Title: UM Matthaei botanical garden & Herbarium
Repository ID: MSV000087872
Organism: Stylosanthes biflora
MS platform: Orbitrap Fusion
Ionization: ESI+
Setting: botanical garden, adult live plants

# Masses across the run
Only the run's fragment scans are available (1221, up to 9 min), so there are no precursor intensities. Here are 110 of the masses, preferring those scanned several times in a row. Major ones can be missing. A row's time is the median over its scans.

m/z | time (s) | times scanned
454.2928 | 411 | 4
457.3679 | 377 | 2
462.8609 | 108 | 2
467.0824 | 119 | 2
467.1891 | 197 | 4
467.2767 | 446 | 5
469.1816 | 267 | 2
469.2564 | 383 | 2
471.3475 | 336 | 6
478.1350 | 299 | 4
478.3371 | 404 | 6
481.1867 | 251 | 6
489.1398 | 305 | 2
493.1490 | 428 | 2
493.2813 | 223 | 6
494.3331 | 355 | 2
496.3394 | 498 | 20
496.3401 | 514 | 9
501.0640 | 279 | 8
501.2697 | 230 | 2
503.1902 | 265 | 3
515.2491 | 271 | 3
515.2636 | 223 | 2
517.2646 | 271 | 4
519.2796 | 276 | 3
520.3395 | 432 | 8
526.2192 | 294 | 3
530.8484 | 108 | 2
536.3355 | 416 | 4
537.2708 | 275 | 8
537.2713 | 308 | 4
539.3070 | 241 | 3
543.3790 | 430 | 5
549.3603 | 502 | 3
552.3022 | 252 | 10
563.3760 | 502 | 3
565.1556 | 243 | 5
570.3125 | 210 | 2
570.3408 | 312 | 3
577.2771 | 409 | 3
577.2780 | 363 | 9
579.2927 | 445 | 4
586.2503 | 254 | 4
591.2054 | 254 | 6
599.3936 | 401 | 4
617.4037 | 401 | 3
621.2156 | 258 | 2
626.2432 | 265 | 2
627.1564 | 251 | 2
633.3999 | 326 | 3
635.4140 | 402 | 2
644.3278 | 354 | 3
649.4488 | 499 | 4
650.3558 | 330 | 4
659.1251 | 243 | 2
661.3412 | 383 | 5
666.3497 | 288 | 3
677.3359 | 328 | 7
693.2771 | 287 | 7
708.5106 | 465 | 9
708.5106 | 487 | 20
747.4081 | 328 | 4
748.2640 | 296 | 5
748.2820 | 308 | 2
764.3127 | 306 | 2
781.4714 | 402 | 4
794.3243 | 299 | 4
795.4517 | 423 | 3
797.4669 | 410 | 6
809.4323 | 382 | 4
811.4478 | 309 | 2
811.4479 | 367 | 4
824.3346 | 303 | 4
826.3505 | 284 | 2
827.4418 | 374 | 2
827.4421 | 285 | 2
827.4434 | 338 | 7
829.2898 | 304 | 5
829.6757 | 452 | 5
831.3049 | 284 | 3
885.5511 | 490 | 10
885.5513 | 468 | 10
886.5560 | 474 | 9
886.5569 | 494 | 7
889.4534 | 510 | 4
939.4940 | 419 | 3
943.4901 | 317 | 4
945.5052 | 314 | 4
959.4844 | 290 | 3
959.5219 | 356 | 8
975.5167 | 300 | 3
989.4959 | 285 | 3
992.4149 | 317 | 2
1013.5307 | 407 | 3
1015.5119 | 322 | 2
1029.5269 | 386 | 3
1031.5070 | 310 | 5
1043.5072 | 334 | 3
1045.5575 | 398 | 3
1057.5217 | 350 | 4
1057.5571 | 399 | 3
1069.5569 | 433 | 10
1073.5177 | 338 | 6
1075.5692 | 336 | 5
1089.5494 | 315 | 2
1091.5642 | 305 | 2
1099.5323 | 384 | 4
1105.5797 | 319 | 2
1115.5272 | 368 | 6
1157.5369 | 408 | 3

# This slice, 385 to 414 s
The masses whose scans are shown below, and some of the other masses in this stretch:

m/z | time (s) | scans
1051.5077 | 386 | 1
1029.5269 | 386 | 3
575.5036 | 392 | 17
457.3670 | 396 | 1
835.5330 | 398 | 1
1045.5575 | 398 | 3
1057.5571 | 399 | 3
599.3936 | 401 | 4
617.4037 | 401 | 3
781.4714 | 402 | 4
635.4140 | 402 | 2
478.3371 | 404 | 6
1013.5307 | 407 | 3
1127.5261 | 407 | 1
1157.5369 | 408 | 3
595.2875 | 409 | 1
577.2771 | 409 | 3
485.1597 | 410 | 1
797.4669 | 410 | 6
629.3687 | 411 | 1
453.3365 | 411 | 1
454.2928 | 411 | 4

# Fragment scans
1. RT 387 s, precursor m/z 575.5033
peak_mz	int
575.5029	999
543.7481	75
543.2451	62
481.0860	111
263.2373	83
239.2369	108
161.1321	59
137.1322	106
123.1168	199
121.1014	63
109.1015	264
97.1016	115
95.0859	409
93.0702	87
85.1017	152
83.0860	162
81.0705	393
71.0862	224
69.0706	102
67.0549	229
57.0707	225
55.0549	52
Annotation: Ion C37H67O4+, likely [M+H-H2O]+ of C37H68O5; structure open. Likely class: Glycerolipids.
Assigned peaks:
  55.0549: C4H7+
  57.0707: C4H9+
  67.0549: C5H7+
  69.0706: C5H9+
  71.0862: C5H11+
  81.0705: C6H9+
  83.0860: C6H11+
  85.1017: C6H13+
  93.0702: C7H9+
  95.0859: C7H11+
  97.1016: C7H13+
  109.1015: C8H13+
  121.1014: C9H13+
  123.1168: C9H15+
  137.1322: C10H17+
  161.1321: C12H17+
  239.2369: C16H31O+
  263.2373: C18H31O+
  575.5029: C37H67O4+ (precursor)

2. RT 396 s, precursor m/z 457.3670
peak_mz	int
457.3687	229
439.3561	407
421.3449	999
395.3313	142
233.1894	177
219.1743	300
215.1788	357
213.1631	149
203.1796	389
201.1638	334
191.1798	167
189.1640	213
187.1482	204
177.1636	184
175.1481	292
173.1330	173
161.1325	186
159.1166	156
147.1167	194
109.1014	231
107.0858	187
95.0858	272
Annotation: Level 3: related to the [M+H-H2O]+ ion of Protopanaxatriol, CC(C)=CCCC(C)(O)C1CCC2(C)C1C(O)CC1C3(C)CCC(O)C(C)(C)C3C(O)CC12C, with -H2 (-2.0157 Da). Ion formula C30H49O3+. The link is tentative.
Assigned peaks:
  95.0858: C7H11+
  107.0858: C8H11+
  109.1014: C8H13+
  147.1167: C11H15+
  159.1166: C12H15+
  161.1325: C12H17+
  173.1330: C13H17+
  175.1481: C13H19+
  177.1636: C13H21+
  187.1482: C14H19+
  189.1640: C14H21+
  191.1798: C14H23+
  201.1638: C15H21+
  203.1796: C15H23+
  213.1631: C16H21+
  215.1788: C16H23+
  219.1743: C15H23O+
  421.3449: C30H45O+
  439.3561: C30H47O2+
  457.3687: C30H49O3+ (precursor)

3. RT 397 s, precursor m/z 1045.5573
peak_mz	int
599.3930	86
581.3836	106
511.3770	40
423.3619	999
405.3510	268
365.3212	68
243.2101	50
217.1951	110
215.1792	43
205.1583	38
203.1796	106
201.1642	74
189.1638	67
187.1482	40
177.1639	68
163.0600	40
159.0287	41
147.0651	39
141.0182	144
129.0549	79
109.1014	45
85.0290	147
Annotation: Ion C52H85O21+, likely [M+H]+ of C52H84O21; structure open.
Assigned peaks:
  85.0290: C4H5O2+
  109.1014: C8H13+
  129.0549: C6H9O3+
  141.0182: C6H5O4+
  159.0287: C6H7O5+
  177.1639: C13H21+
  187.1482: C14H19+
  189.1638: C14H21+
  201.1642: C15H21+
  203.1796: C15H23+
  215.1792: C16H23+
  217.1951: C16H25+
  243.2101: C18H27+
  365.3212: C27H41+
  405.3510: C30H45+
  423.3619: C30H47O+
  511.3770: C33H51O4+
  581.3836: C36H53O6+
  599.3930: C36H55O7+

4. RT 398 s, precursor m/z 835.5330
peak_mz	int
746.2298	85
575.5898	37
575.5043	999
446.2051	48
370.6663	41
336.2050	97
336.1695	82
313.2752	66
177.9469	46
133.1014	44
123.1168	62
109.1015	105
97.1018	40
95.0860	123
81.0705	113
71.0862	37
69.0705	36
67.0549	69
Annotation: Ion C43H80O13P+, likely [M+H]+ of C43H79O13P; structure open.
Assigned peaks:
  67.0549: C5H7+
  81.0705: C6H9+
  95.0860: C7H11+
  97.1018: C7H13+
  109.1015: C8H13+
  123.1168: C9H15+
  133.1014: C10H13+
  313.2752: C19H37O3+
  575.5043: C37H67O4+

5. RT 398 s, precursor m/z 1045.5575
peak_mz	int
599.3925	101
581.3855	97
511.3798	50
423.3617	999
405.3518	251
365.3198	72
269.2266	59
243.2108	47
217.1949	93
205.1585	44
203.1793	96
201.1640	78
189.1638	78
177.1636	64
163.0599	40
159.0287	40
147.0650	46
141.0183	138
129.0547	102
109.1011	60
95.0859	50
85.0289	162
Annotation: Ion C52H85O21+, likely [M+H]+ of C52H84O21; structure open.
Assigned peaks:
  85.0289: C4H5O2+
  95.0859: C7H11+
  109.1011: C8H13+
  129.0547: C6H9O3+
  141.0183: C6H5O4+
  147.0650: C6H11O4+
  159.0287: C6H7O5+
  177.1636: C13H21+
  189.1638: C14H21+
  201.1640: C15H21+
  203.1793: C15H23+
  205.1585: C14H21O+
  217.1949: C16H25+
  243.2108: C18H27+
  269.2266: C20H29+
  365.3198: C27H41+
  405.3518: C30H45+
  423.3617: C30H47O+
  511.3798: C33H51O4+
  581.3855: C36H53O6+
  599.3925: C36H55O7+

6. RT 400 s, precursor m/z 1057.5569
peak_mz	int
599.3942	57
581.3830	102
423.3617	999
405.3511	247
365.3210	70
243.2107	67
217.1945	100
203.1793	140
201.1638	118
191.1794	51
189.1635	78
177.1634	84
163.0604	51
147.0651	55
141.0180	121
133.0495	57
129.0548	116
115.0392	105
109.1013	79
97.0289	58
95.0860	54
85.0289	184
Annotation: Composition C53H85O21+; not identified further.
Assigned peaks:
  85.0289: C4H5O2+
  95.0860: C7H11+
  97.0289: C5H5O2+
  109.1013: C8H13+
  115.0392: C5H7O3+
  129.0548: C6H9O3+
  133.0495: C5H9O4+
  141.0180: C6H5O4+
  147.0651: C6H11O4+
  163.0604: C6H11O5+
  177.1634: C13H21+
  189.1635: C14H21+
  191.1794: C14H23+
  201.1638: C15H21+
  203.1793: C15H23+
  217.1945: C16H25+
  243.2107: C18H27+
  365.3210: C27H41+
  405.3511: C30H45+
  423.3617: C30H47O+
  599.3942: C36H55O7+

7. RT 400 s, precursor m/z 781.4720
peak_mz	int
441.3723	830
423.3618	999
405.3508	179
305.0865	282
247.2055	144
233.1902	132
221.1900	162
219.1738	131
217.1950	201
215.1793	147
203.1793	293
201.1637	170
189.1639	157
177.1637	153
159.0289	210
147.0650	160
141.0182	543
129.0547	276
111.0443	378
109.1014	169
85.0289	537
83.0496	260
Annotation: Ion C42H69O13+, likely [M+H]+ of C42H68O13; structure open.
Assigned peaks:
  83.0496: C5H7O+
  85.0289: C4H5O2+
  109.1014: C8H13+
  111.0443: C6H7O2+
  129.0547: C6H9O3+
  141.0182: C6H5O4+
  147.0650: C6H11O4+
  159.0289: C6H7O5+
  177.1637: C13H21+
  189.1639: C14H21+
  201.1637: C15H21+
  203.1793: C15H23+
  215.1793: C16H23+
  217.1950: C16H25+
  219.1738: C15H23O+
  221.1900: C15H25O+
  233.1902: C16H25O+
  247.2055: C17H27O+
  305.0865: C12H17O9+
  405.3508: C30H45+
  423.3618: C30H47O+
  441.3723: C30H49O2+

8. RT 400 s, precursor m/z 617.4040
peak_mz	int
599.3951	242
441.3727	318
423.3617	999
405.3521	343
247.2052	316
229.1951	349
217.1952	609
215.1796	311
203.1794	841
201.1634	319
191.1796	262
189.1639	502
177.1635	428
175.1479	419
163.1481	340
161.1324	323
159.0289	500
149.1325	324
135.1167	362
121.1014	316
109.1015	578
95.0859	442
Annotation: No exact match. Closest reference: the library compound, CC(=O)OCC1(C)C(OC(C)=O)CCC2(C)CC3CCC4C(=CC(=O)C5C(C)(C)C(OC(C)=O)CCC45C)CC3(C)CC21 ([M+H]+ 599.3942), shifted by +18.0106 (+H2O). That gives C36H57O8+. Most simply water added: a hydrated form, or a less dehydrated ion of the same compound, position undetermined. The formula is firmer than the structure.
Assigned peaks:
  95.0859: C7H11+
  109.1015: C8H13+
  121.1014: C9H13+
  135.1167: C10H15+
  149.1325: C11H17+
  159.0289: C6H7O5+
  161.1324: C12H17+
  163.1481: C12H19+
  175.1479: C13H19+
  177.1635: C13H21+
  189.1639: C14H21+
  191.1796: C14H23+
  201.1634: C15H21+
  203.1794: C15H23+
  215.1796: C16H23+
  217.1952: C16H25+
  229.1951: C17H25+
  247.2052: C17H27O+
  405.3521: C30H45+
  423.3617: C30H47O+
  441.3727: C30H49O2+
  599.3951: C36H55O7+

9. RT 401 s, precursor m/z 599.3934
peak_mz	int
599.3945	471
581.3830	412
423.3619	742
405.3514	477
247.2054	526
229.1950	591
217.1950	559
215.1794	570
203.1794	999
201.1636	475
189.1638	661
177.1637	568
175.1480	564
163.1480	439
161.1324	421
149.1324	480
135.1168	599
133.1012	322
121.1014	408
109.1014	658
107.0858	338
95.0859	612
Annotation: Composition C36H55O7+; not identified further.
Assigned peaks:
  95.0859: C7H11+
  107.0858: C8H11+
  109.1014: C8H13+
  121.1014: C9H13+
  133.1012: C10H13+
  135.1168: C10H15+
  149.1324: C11H17+
  161.1324: C12H17+
  163.1480: C12H19+
  175.1480: C13H19+
  177.1637: C13H21+
  189.1638: C14H21+
  201.1636: C15H21+
  203.1794: C15H23+
  215.1794: C16H23+
  217.1950: C16H25+
  229.1950: C17H25+
  247.2054: C17H27O+
  405.3514: C30H45+
  423.3619: C30H47O+
  581.3830: C36H53O6+
  599.3945: C36H55O7+ (precursor)

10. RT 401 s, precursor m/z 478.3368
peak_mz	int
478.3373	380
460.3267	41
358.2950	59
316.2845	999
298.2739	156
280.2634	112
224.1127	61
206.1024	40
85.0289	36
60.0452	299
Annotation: Composition C24H48NO8+; not identified further. Likely class: Sphingolipids.
Assigned peaks:
  60.0452: C2H6NO+
  206.1024: C8H16NO5+
  224.1127: C8H18NO6+
  280.2634: C18H34NO+
  298.2739: C18H36NO2+
  316.2845: C18H38NO3+
  358.2950: C20H40NO4+
  460.3267: C24H46NO7+
  478.3373: C24H48NO8+ (precursor)

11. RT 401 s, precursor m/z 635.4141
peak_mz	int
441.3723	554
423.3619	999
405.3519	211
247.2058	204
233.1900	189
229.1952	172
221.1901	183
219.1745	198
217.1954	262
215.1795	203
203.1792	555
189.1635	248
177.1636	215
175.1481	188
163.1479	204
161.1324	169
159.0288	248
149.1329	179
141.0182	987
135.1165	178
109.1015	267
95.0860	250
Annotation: Ion C36H59O9+, likely [M+H]+ of C36H58O9; structure open.
Candidates for C36H58O9 [M+H]+, with the chance of each:
  soyasapogenol B 3-O-beta-glucuronide, CC1(C)CC(O)C2(C)CCC3(C)C(=CCC4C5(C)CCC(OC6OC(C(=O)O)C(O)C(O)C6O)C(C)(CO)C5CCC43C)C2C1 (0.17)
  other (0.83)
Assigned peaks:
  95.0860: C7H11+
  109.1015: C8H13+
  135.1165: C10H15+
  141.0182: C6H5O4+
  149.1329: C11H17+
  159.0288: C6H7O5+
  161.1324: C12H17+
  163.1479: C12H19+
  175.1481: C13H19+
  177.1636: C13H21+
  189.1635: C14H21+
  203.1792: C15H23+
  215.1795: C16H23+
  217.1954: C16H25+
  219.1745: C15H23O+
  221.1901: C15H25O+
  229.1952: C17H25+
  233.1900: C16H25O+
  247.2058: C17H27O+
  405.3519: C30H45+
  423.3619: C30H47O+
  441.3723: C30H49O2+

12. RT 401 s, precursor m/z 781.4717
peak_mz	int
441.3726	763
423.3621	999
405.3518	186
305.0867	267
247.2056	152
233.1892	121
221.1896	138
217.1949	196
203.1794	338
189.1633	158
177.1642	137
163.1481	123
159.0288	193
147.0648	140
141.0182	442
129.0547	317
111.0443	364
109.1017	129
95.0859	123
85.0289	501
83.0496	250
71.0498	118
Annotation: Ion C42H69O13+, likely [M+H]+ of C42H68O13; structure open.
Assigned peaks:
  71.0498: C4H7O+
  83.0496: C5H7O+
  85.0289: C4H5O2+
  95.0859: C7H11+
  109.1017: C8H13+
  111.0443: C6H7O2+
  129.0547: C6H9O3+
  141.0182: C6H5O4+
  147.0648: C6H11O4+
  159.0288: C6H7O5+
  163.1481: C12H19+
  177.1642: C13H21+
  189.1633: C14H21+
  203.1794: C15H23+
  217.1949: C16H25+
  221.1896: C15H25O+
  233.1892: C16H25O+
  247.2056: C17H27O+
  305.0867: C12H17O9+
  405.3518: C30H45+
  423.3621: C30H47O+
  441.3726: C30H49O2+

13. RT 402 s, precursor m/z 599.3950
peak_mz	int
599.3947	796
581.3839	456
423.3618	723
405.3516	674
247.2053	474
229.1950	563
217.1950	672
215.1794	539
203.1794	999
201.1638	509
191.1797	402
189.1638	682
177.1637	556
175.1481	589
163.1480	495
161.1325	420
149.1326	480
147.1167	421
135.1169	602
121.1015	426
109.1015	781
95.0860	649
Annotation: Comes out with scan 11, and together they fit one molecule, C36H58O9, as [M+H]+ there and [M+H-2H2O]+ here. That would make the ion C36H55O7+.
Assigned peaks:
  95.0860: C7H11+
  109.1015: C8H13+
  121.1015: C9H13+
  135.1169: C10H15+
  147.1167: C11H15+
  149.1326: C11H17+
  161.1325: C12H17+
  163.1480: C12H19+
  175.1481: C13H19+
  177.1637: C13H21+
  189.1638: C14H21+
  191.1797: C14H23+
  201.1638: C15H21+
  203.1794: C15H23+
  215.1794: C16H23+
  217.1950: C16H25+
  229.1950: C17H25+
  247.2053: C17H27O+
  405.3516: C30H45+
  423.3618: C30H47O+
  581.3839: C36H53O6+
  599.3947: C36H55O7+ (precursor)

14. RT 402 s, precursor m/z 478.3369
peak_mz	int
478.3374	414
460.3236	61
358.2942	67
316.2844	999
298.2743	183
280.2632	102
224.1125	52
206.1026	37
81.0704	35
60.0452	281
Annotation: Composition C24H48NO8+; not identified further. Likely class: Sphingolipids.
Assigned peaks:
  60.0452: C2H6NO+
  224.1125: C8H18NO6+
  280.2632: C18H34NO+
  298.2743: C18H36NO2+
  316.2844: C18H38NO3+
  358.2942: C20H40NO4+
  478.3374: C24H48NO8+ (precursor)

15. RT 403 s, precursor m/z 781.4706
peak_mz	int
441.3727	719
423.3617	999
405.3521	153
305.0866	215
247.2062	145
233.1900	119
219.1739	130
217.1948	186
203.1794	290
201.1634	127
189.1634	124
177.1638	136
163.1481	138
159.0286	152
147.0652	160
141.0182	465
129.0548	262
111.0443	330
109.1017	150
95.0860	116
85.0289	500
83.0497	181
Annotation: Ion C42H69O13+, likely [M+H]+ of C42H68O13; structure open.
Assigned peaks:
  83.0497: C5H7O+
  85.0289: C4H5O2+
  95.0860: C7H11+
  109.1017: C8H13+
  111.0443: C6H7O2+
  129.0548: C6H9O3+
  141.0182: C6H5O4+
  147.0652: C6H11O4+
  159.0286: C6H7O5+
  163.1481: C12H19+
  177.1638: C13H21+
  189.1634: C14H21+
  201.1634: C15H21+
  203.1794: C15H23+
  217.1948: C16H25+
  219.1739: C15H23O+
  233.1900: C16H25O+
  247.2062: C17H27O+
  305.0866: C12H17O9+
  405.3521: C30H45+
  423.3617: C30H47O+
  441.3727: C30H49O2+

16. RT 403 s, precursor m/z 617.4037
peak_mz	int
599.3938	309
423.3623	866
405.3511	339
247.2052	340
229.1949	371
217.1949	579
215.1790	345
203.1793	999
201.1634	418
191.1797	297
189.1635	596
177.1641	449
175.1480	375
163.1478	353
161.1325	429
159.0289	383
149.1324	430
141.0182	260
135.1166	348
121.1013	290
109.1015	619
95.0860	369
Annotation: Elutes with scan 11, and together they fit one molecule, C36H58O9, as [M+H]+ there and [M+H-H2O]+ here. That would make the ion C36H57O8+.
Assigned peaks:
  95.0860: C7H11+
  109.1015: C8H13+
  121.1013: C9H13+
  135.1166: C10H15+
  141.0182: C6H5O4+
  149.1324: C11H17+
  159.0289: C6H7O5+
  161.1325: C12H17+
  163.1478: C12H19+
  175.1480: C13H19+
  177.1641: C13H21+
  189.1635: C14H21+
  191.1797: C14H23+
  201.1634: C15H21+
  203.1793: C15H23+
  215.1790: C16H23+
  217.1949: C16H25+
  229.1949: C17H25+
  247.2052: C17H27O+
  405.3511: C30H45+
  423.3623: C30H47O+
  599.3938: C36H55O7+

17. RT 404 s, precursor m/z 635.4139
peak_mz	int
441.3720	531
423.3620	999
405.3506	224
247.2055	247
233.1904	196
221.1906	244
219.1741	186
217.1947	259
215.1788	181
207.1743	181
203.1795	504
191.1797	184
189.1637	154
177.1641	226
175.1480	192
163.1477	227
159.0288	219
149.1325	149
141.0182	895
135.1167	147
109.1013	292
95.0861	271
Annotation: Ion C36H59O9+, likely [M+H]+ of C36H58O9; structure open.
Candidates for C36H58O9 [M+H]+, with the chance of each:
  soyasapogenol B 3-O-beta-glucuronide, CC1(C)CC(O)C2(C)CCC3(C)C(=CCC4C5(C)CCC(OC6OC(C(=O)O)C(O)C(O)C6O)C(C)(CO)C5CCC43C)C2C1 (0.17)
  other (0.83)
Assigned peaks:
  95.0861: C7H11+
  109.1013: C8H13+
  135.1167: C10H15+
  141.0182: C6H5O4+
  149.1325: C11H17+
  159.0288: C6H7O5+
  163.1477: C12H19+
  175.1480: C13H19+
  177.1641: C13H21+
  189.1637: C14H21+
  191.1797: C14H23+
  203.1795: C15H23+
  207.1743: C14H23O+
  215.1788: C16H23+
  217.1947: C16H25+
  219.1741: C15H23O+
  221.1906: C15H25O+
  233.1904: C16H25O+
  247.2055: C17H27O+
  405.3506: C30H45+
  423.3620: C30H47O+
  441.3720: C30H49O2+

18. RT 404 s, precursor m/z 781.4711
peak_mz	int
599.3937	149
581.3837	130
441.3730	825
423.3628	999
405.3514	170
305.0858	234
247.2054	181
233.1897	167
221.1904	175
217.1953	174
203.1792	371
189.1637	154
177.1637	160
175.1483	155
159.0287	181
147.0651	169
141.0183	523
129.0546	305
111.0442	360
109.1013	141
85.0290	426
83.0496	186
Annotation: Ion C42H69O13+, likely [M+H]+ of C42H68O13; structure open. Likely class: Prenol lipids.
Assigned peaks:
  83.0496: C5H7O+
  85.0290: C4H5O2+
  109.1013: C8H13+
  111.0442: C6H7O2+
  129.0546: C6H9O3+
  141.0183: C6H5O4+
  147.0651: C6H11O4+
  159.0287: C6H7O5+
  175.1483: C13H19+
  177.1637: C13H21+
  189.1637: C14H21+
  203.1792: C15H23+
  217.1953: C16H25+
  221.1904: C15H25O+
  233.1897: C16H25O+
  247.2054: C17H27O+
  305.0858: C12H17O9+
  405.3514: C30H45+
  423.3628: C30H47O+
  441.3730: C30H49O2+
  599.3937: C36H55O7+

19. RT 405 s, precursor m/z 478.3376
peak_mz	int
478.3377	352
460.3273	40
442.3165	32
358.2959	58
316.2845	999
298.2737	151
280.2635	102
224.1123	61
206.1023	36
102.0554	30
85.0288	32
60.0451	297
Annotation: Tentatively the lipid HexCer 18:0;O2 (C24H47NO8, [M+H]+).
Assigned peaks:
  60.0451: C2H6NO+
  224.1123: C8H18NO6+
  280.2635: C18H34NO+
  298.2737: C18H36NO2+
  316.2845: C18H38NO3+
  358.2959: C20H40NO4+
  460.3273: C24H46NO7+
  478.3377: C24H48NO8+ (precursor)

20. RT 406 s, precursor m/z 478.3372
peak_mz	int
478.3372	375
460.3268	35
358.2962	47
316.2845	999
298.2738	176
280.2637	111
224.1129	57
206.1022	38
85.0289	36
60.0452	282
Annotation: Composition C24H48NO8+; not identified further. Likely class: Sphingolipids.
Assigned peaks:
  60.0452: C2H6NO+
  224.1129: C8H18NO6+
  280.2637: C18H34NO+
  298.2738: C18H36NO2+
  316.2845: C18H38NO3+
  358.2962: C20H40NO4+
  478.3372: C24H48NO8+ (precursor)

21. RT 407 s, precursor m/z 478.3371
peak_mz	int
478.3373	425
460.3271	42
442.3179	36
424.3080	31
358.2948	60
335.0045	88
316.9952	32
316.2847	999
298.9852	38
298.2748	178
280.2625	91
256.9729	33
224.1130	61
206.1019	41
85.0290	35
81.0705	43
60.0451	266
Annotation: Tentatively the lipid HexCer 18:0;O2 (C24H47NO8, [M+H]+).
Assigned peaks:
  60.0451: C2H6NO+
  81.0705: C6H9+
  206.1019: C8H16NO5+
  224.1130: C8H18NO6+
  280.2625: C18H34NO+
  298.2748: C18H36NO2+
  316.2847: C18H38NO3+
  358.2948: C20H40NO4+
  460.3271: C24H46NO7+
  478.3373: C24H48NO8+ (precursor)

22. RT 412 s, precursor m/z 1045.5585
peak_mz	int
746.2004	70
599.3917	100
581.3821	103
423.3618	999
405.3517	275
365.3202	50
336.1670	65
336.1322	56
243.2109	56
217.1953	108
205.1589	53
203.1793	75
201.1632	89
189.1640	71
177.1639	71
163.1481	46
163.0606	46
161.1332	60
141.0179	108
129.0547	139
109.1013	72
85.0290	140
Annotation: Ion C52H85O21+, likely [M+H]+ of C52H84O21; structure open.
Assigned peaks:
  85.0290: C4H5O2+
  109.1013: C8H13+
  129.0547: C6H9O3+
  141.0179: C6H5O4+
  161.1332: C12H17+
  163.0606: C6H11O5+
  163.1481: C12H19+
  177.1639: C13H21+
  189.1640: C14H21+
  201.1632: C15H21+
  203.1793: C15H23+
  205.1589: C14H21O+
  217.1953: C16H25+
  243.2109: C18H27+
  365.3202: C27H41+
  405.3517: C30H45+
  423.3618: C30H47O+
  581.3821: C36H53O6+
  599.3917: C36H55O7+

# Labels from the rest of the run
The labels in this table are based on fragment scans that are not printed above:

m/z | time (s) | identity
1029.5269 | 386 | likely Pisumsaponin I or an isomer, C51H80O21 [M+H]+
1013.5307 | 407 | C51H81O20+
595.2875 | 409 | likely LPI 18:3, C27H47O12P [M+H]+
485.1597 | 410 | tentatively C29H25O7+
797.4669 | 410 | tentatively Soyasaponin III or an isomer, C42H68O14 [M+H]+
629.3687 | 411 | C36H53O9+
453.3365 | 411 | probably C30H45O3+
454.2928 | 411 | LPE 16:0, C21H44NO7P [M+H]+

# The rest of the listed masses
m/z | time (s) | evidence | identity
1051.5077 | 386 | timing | probably [M+Na]+ of the molecule that gives 1029.5269 (likely Pisumsaponin I or an isomer)
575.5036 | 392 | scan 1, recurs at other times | probably C37H68O5 [M+H-H2O]+ (perhaps background, or a peak's tail)
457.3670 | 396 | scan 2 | C30H49O3+
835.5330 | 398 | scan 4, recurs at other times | probably C43H79O13P [M+H]+ (perhaps background, or a peak's tail)
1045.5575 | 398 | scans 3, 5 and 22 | probably C52H84O21 [M+H]+
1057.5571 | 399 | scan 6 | C53H85O21+
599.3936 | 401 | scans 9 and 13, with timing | probably [M+H-2H2O]+ of the molecule that gives 635.4140 (C36H58O9)
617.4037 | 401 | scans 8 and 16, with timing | probably [M+H-H2O]+ of the molecule that gives 635.4140 (C36H58O9)
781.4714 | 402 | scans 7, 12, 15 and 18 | probably C42H68O13 [M+H]+
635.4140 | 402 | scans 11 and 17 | probably C36H58O9 [M+H]+
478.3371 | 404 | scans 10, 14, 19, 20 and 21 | tentatively HexCer 18:0;O2, C24H47NO8 [M+H]+
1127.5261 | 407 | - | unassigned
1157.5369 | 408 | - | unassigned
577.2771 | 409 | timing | probably [M+H-H2O]+ of the molecule that gives 595.2875 (likely LPI 18:3)

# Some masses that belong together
- At 386 s, 2 masses probably come from one molecule, likely Pisumsaponin I or an isomer (C51H80O21): 1029.5269 [M+H]+ and 1051.5077 [M+Na]+.
- At 402 s, 3 masses probably come from one molecule, C36H58O9: 635.4140 [M+H]+, 617.4037 [M+H-H2O]+ and 599.3936 [M+H-2H2O]+.
- At 409 s, 2 masses probably come from one molecule, likely LPI 18:3 (C27H47O12P): 595.2875 [M+H]+ and 577.2771 [M+H-H2O]+.